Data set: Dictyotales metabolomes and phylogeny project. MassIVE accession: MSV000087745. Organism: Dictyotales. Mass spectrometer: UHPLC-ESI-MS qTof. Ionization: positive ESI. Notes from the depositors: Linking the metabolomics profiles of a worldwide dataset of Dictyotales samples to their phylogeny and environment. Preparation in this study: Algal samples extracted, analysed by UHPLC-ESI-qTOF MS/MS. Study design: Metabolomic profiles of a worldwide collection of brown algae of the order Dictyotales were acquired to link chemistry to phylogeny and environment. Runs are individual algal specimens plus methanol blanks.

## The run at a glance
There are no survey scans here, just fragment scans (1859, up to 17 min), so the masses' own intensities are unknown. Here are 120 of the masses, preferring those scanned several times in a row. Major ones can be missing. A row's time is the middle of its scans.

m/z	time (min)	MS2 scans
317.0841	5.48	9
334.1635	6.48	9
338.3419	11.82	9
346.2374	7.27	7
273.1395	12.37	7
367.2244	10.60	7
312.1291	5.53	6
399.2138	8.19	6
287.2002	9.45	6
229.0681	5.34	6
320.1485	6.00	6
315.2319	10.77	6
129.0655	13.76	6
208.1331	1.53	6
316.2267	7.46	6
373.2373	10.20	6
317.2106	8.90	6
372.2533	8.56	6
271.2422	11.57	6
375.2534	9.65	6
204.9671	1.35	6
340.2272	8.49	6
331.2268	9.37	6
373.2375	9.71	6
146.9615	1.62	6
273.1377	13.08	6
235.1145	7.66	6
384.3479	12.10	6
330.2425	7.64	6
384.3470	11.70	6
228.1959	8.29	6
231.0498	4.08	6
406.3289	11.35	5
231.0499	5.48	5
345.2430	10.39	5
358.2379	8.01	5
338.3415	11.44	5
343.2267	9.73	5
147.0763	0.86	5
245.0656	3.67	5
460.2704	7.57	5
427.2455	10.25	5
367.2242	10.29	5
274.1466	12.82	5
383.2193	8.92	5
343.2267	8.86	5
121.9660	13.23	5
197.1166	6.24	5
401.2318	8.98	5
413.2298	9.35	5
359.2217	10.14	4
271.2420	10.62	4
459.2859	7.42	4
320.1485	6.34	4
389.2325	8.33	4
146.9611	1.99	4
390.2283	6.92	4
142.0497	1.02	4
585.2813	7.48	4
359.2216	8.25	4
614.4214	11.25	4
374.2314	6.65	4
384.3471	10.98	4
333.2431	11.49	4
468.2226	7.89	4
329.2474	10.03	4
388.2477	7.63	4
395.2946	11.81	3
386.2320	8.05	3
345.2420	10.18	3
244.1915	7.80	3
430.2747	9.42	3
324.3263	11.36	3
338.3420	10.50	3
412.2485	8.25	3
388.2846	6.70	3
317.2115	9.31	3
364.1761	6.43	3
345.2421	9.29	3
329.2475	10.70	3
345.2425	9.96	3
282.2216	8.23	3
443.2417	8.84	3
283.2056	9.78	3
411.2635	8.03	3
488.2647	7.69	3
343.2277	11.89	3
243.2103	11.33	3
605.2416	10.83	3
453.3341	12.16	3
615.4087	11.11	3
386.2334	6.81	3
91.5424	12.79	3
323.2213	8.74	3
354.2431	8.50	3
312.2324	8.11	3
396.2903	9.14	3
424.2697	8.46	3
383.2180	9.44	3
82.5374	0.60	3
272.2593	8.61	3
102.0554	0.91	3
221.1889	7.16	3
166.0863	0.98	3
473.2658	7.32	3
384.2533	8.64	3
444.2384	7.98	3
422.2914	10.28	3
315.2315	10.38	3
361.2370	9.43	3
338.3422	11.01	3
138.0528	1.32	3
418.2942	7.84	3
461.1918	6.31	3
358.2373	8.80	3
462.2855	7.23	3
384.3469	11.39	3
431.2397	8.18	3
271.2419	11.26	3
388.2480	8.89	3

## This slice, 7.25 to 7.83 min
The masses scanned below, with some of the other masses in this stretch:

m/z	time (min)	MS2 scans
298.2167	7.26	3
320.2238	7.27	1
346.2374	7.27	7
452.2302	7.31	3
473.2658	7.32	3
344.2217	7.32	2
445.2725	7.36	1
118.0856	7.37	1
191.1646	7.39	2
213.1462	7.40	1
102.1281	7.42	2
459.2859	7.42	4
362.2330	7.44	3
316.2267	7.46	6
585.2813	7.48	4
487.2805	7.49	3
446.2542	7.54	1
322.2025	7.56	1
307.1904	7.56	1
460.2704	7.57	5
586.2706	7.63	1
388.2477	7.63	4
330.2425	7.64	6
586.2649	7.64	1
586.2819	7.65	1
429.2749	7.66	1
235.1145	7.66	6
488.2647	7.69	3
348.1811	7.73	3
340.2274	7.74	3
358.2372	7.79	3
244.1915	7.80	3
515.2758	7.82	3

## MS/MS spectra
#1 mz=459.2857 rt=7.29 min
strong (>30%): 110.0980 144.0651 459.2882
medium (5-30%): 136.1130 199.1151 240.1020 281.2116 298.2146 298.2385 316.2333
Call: Best ion formula, uncertain: C26H39N2O5+. A better scan would help confirm this.

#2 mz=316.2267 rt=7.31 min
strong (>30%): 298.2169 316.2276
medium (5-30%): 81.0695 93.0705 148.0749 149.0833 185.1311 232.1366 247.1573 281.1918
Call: Fragment formulas: 298.2169 C20H28NO+, 148.0749 C9H10NO+, 93.0705 C7H9+. Composition C20H30NO2+; not identified further.

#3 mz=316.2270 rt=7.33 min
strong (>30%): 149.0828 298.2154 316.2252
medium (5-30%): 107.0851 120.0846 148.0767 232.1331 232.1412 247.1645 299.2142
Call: Assigned product ions: 298.2154 C20H28NO+, 232.1331 C14H18NO2+, 107.0851 C8H11+. Composition C20H30NO2+; not identified further.

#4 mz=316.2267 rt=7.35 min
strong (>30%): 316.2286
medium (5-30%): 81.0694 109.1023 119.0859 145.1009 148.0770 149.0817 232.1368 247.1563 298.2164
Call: Assigned product ions: 298.2164 C20H28NO+, 145.1009 C11H13+. Composition C20H30NO2+; not identified further.

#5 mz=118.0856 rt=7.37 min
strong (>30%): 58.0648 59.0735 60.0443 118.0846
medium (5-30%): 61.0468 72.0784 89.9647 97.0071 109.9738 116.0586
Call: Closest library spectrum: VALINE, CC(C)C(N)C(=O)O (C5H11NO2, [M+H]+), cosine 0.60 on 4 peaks; too weak to name it. Candidate ion formulas, none certain: C5H12NO2+, score 0.18. Mass differences fit C2H4O2 to 58.0648. By mass alone: 60.0443 C2H6NO+, 58.0648 C3H8N+.

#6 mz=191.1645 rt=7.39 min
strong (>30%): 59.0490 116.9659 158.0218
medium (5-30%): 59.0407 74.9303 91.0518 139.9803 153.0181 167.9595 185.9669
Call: Best ion formula, uncertain: C10H23O3+. A better scan would help confirm this. Much of the strong signal is not assigned to this ion.

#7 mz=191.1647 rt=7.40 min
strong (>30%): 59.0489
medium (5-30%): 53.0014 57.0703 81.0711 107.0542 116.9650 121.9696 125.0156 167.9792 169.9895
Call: Composition C10H23O3+; not identified further. A better scan would help confirm this. Much of the strong signal is not assigned to this ion.

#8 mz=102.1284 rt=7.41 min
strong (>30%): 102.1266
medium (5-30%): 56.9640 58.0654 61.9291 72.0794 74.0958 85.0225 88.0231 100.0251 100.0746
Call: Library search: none. No formula scored well. By mass alone: 74.0958 C4H12N+, 58.0654 C3H8N+.

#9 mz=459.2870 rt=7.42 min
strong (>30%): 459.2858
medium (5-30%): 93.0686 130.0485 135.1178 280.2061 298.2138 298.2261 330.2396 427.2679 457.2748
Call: Best ion formula, uncertain: C26H39N2O5+. A better scan would help confirm this.

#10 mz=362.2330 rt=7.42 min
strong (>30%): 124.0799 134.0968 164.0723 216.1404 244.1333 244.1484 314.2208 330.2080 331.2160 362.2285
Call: Best ion formula, uncertain: C21H32NO4+. A better scan would help confirm this.

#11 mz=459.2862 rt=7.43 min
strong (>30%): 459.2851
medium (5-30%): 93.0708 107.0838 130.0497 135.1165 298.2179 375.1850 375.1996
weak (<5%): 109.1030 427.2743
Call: Best ion formula, uncertain: C26H39N2O5+. A better scan would help confirm this.

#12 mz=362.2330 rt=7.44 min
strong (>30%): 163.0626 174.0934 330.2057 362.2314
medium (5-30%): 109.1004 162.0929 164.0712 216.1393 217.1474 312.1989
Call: Assigned product ions: 330.2057 C20H28NO3+, 216.1393 C14H18NO+, 164.0712 C9H10NO2+, 109.1004 C8H13+. Best ion formula, uncertain: C21H32NO4+.

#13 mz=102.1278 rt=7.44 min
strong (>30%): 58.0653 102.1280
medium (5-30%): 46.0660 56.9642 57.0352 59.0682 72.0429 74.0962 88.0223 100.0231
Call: Peaks explained: 74.0962 C4H12N+, 58.0653 C3H8N+, 46.0660 C2H8N+. Ion C6H16N+, likely [M+H]+ of C6H15N; structure open. Class: Organonitrogen compounds.
Structure candidates for C6H15N [M+H]+, most likely first:
  Triethylamine, CCN(CC)CC, p=0.39
  hexylamine, CCCCCCN, p=0.27
  N,N-dimethylbutylamine, CCCCN(C)C, p=0.04
  not listed, p=0.30

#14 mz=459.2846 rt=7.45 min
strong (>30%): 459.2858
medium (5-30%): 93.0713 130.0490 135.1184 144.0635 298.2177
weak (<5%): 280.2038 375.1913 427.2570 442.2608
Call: Assigned product ions: 298.2177 C20H28NO+, 130.0490 C5H8NO3+. Best ion formula, uncertain: C26H39N2O5+.

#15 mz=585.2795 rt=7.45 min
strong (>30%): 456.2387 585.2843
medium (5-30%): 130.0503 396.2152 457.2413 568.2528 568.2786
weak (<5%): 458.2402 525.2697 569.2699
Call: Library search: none. Candidate ion formulas, none certain: C31H41N2O9+, score 0.74; C29H42N2NaO9+, score 0.11. Under C31H41N2O9+: fragment formulas: 568.2528 C31H38NO9+, 456.2387 C26H34NO6+, 396.2152 C24H30NO4+, 130.0503 C5H8NO3+. Mass differences fit NH3 to 568.2528, C5H7NO3 to 456.2387.

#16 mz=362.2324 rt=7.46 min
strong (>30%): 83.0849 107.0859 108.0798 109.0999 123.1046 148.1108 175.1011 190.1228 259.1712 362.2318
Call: Fragments: 190.1228 C12H16NO+, 108.0798 C7H10N+, 107.0859 C8H11+, 83.0849 C6H11+. Best ion formula, uncertain: C21H32NO4+.

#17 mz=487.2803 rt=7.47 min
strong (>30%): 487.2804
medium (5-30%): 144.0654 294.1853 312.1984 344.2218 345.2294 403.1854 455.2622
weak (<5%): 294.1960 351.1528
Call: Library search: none. No formula scored well. By mass alone: 144.0654 C6H10NO3+.

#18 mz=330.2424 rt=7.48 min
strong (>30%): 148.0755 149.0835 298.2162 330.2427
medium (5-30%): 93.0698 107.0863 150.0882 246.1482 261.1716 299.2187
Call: Assigned ions: 298.2162 C20H28NO+, 148.0755 C9H10NO+, 93.0698 C7H9+. Ion C21H32NO2+, likely [M+H]+ of C21H31NO2; structure open.

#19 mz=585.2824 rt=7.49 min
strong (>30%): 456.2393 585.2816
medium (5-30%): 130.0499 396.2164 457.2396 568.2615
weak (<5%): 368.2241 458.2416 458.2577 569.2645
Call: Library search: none. No formula scored well. Mass differences fit C5H7NO3 to 456.2393. By mass alone: 130.0499 C5H8NO3+.

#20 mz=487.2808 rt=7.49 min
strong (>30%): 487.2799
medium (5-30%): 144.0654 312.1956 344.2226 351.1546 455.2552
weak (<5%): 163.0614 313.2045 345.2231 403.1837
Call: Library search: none. No formula scored well. Mass differences fit CH4O to 455.2552. By mass alone: 144.0654 C6H10NO3+.

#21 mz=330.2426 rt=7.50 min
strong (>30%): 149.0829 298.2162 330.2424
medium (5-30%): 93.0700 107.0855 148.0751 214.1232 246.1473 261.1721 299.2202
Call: Peaks explained: 298.2162 C20H28NO+, 214.1232 C14H16NO+, 148.0751 C9H10NO+, 107.0855 C8H11+, 93.0700 C7H9+. Ion C21H32NO2+, likely [M+H]+ of C21H31NO2; structure open.

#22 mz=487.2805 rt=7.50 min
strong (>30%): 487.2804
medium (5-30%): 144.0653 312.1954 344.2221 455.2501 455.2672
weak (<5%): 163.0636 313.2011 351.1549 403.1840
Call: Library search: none. Candidate ion formulas, none certain: C27H39N2O6+, score 0.15. By mass alone: 144.0653 C6H10NO3+.

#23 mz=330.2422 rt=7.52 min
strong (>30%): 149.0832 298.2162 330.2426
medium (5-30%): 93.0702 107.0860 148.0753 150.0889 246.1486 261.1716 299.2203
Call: Ion C21H32NO2+, likely [M+H]+ of C21H31NO2; structure open.

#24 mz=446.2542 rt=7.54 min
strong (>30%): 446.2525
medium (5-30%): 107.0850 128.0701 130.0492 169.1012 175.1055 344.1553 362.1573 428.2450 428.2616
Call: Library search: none. No formula scored well. Mass differences fit H2O to 428.2450. By mass alone: 169.1012 C13H13+, 130.0492 C5H8NO3+, 107.0850 C8H11+.

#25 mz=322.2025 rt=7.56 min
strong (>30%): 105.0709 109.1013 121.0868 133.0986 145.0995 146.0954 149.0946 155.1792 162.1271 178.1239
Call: Composition C18H28NO4+; not identified further. A better scan would help confirm this.

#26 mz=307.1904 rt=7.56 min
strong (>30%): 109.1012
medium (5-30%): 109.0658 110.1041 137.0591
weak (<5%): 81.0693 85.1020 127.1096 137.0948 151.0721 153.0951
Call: Best ion formula, uncertain: C18H27O4+. A better scan would help confirm this.

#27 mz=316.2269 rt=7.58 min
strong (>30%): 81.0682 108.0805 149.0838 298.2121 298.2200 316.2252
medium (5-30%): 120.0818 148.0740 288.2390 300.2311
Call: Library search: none. No formula scored well. By mass alone: 108.0805 C7H10N+.

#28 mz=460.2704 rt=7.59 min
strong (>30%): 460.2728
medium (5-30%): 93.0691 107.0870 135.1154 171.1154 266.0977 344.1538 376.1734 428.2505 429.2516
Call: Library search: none. No formula scored well. By mass alone: 93.0691 C7H9+.

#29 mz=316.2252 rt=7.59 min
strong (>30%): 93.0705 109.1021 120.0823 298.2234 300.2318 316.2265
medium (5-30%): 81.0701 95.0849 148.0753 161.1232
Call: Best ion formula, uncertain: C20H30NO2+. A better scan would help confirm this.

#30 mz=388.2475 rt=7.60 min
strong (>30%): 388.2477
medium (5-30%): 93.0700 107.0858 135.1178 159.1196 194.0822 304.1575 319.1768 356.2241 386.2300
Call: Fragment formulas: 194.0822 C10H12NO3+, 107.0858 C8H11+, 93.0700 C7H9+. Best ion formula, uncertain: C23H34NO4+.

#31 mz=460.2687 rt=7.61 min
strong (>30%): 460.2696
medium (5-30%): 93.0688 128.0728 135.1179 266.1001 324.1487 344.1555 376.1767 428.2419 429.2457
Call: Peaks explained: 428.2419 C25H34NO5+, 376.1767 C20H26NO6+. Best ion formula, uncertain: C26H38NO6+.

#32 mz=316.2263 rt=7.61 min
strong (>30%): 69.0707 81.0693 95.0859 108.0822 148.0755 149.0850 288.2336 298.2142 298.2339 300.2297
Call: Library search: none. No formula scored well. By mass alone: 95.0859 C7H11+, 81.0693 C6H9+, 69.0707 C5H9+.

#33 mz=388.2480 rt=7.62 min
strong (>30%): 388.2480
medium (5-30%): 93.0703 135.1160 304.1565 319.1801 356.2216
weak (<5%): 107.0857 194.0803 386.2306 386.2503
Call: Best ion formula, uncertain: C23H34NO4+. A better scan would help confirm this.

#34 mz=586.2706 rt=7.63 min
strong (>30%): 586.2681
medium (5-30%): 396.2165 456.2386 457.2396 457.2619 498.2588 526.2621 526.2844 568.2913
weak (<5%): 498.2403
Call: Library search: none. No formula scored well.

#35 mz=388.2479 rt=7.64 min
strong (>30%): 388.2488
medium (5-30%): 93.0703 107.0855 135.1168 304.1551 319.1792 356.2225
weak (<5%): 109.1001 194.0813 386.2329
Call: Best ion formula, uncertain: C23H34NO4+. A better scan would help confirm this.

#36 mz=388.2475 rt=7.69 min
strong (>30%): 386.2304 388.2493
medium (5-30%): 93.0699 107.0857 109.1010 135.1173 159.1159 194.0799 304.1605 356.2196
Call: Best ion formula, uncertain: C23H34NO4+. A better scan would help confirm this.

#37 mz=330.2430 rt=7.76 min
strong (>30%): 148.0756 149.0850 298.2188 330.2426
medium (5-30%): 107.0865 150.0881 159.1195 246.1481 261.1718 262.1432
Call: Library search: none. No formula scored well.

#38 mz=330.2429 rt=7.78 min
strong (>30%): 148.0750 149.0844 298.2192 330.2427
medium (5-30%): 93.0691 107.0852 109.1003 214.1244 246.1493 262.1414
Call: Assigned product ions: 246.1493 C15H20NO2+, 148.0750 C9H10NO+, 109.1003 C8H13+, 107.0852 C8H11+, 93.0691 C7H9+. Ion C21H32NO2+, likely [M+H]+ of C21H31NO2; structure open.

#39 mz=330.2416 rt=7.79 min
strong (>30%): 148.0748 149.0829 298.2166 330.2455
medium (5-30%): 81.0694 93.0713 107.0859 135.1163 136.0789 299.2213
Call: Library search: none. Candidate ion formulas, none certain: C21H32NO2+, score 0.70. The first would be C21H31NO2 as [M+H]+. Mass differences fit CH4O to 298.2166. By mass alone: 135.1163 C10H15+, 107.0859 C8H11+, 81.0694 C6H9+.

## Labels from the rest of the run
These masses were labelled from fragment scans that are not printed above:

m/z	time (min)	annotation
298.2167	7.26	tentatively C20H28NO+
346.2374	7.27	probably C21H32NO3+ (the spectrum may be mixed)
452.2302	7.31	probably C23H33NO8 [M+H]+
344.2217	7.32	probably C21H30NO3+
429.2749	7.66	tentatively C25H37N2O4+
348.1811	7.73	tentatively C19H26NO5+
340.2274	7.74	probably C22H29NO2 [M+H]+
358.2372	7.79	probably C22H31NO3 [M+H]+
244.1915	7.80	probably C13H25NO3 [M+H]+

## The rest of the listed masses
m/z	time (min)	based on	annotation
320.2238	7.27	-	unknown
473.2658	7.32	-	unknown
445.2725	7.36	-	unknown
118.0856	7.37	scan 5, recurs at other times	unknown (perhaps background, or a peak's tail)
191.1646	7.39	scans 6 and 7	tentatively C10H23O3+ (the spectrum may be mixed)
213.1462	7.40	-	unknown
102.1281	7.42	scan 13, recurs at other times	probably C6H15N [M+H]+ (perhaps background, or a peak's tail)
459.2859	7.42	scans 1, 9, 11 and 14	tentatively C26H39N2O5+
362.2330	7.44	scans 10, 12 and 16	tentatively C21H32NO4+
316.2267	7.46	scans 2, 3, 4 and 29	C20H30NO2+
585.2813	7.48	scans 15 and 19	unknown
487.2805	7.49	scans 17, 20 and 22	unknown
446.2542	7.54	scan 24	unknown
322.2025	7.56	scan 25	probably C18H28NO4+
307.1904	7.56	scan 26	tentatively C18H27O4+
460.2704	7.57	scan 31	tentatively C26H38NO6+
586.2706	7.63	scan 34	unknown
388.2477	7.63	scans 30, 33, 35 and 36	tentatively C23H34NO4+
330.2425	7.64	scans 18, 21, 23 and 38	probably C21H31NO2 [M+H]+
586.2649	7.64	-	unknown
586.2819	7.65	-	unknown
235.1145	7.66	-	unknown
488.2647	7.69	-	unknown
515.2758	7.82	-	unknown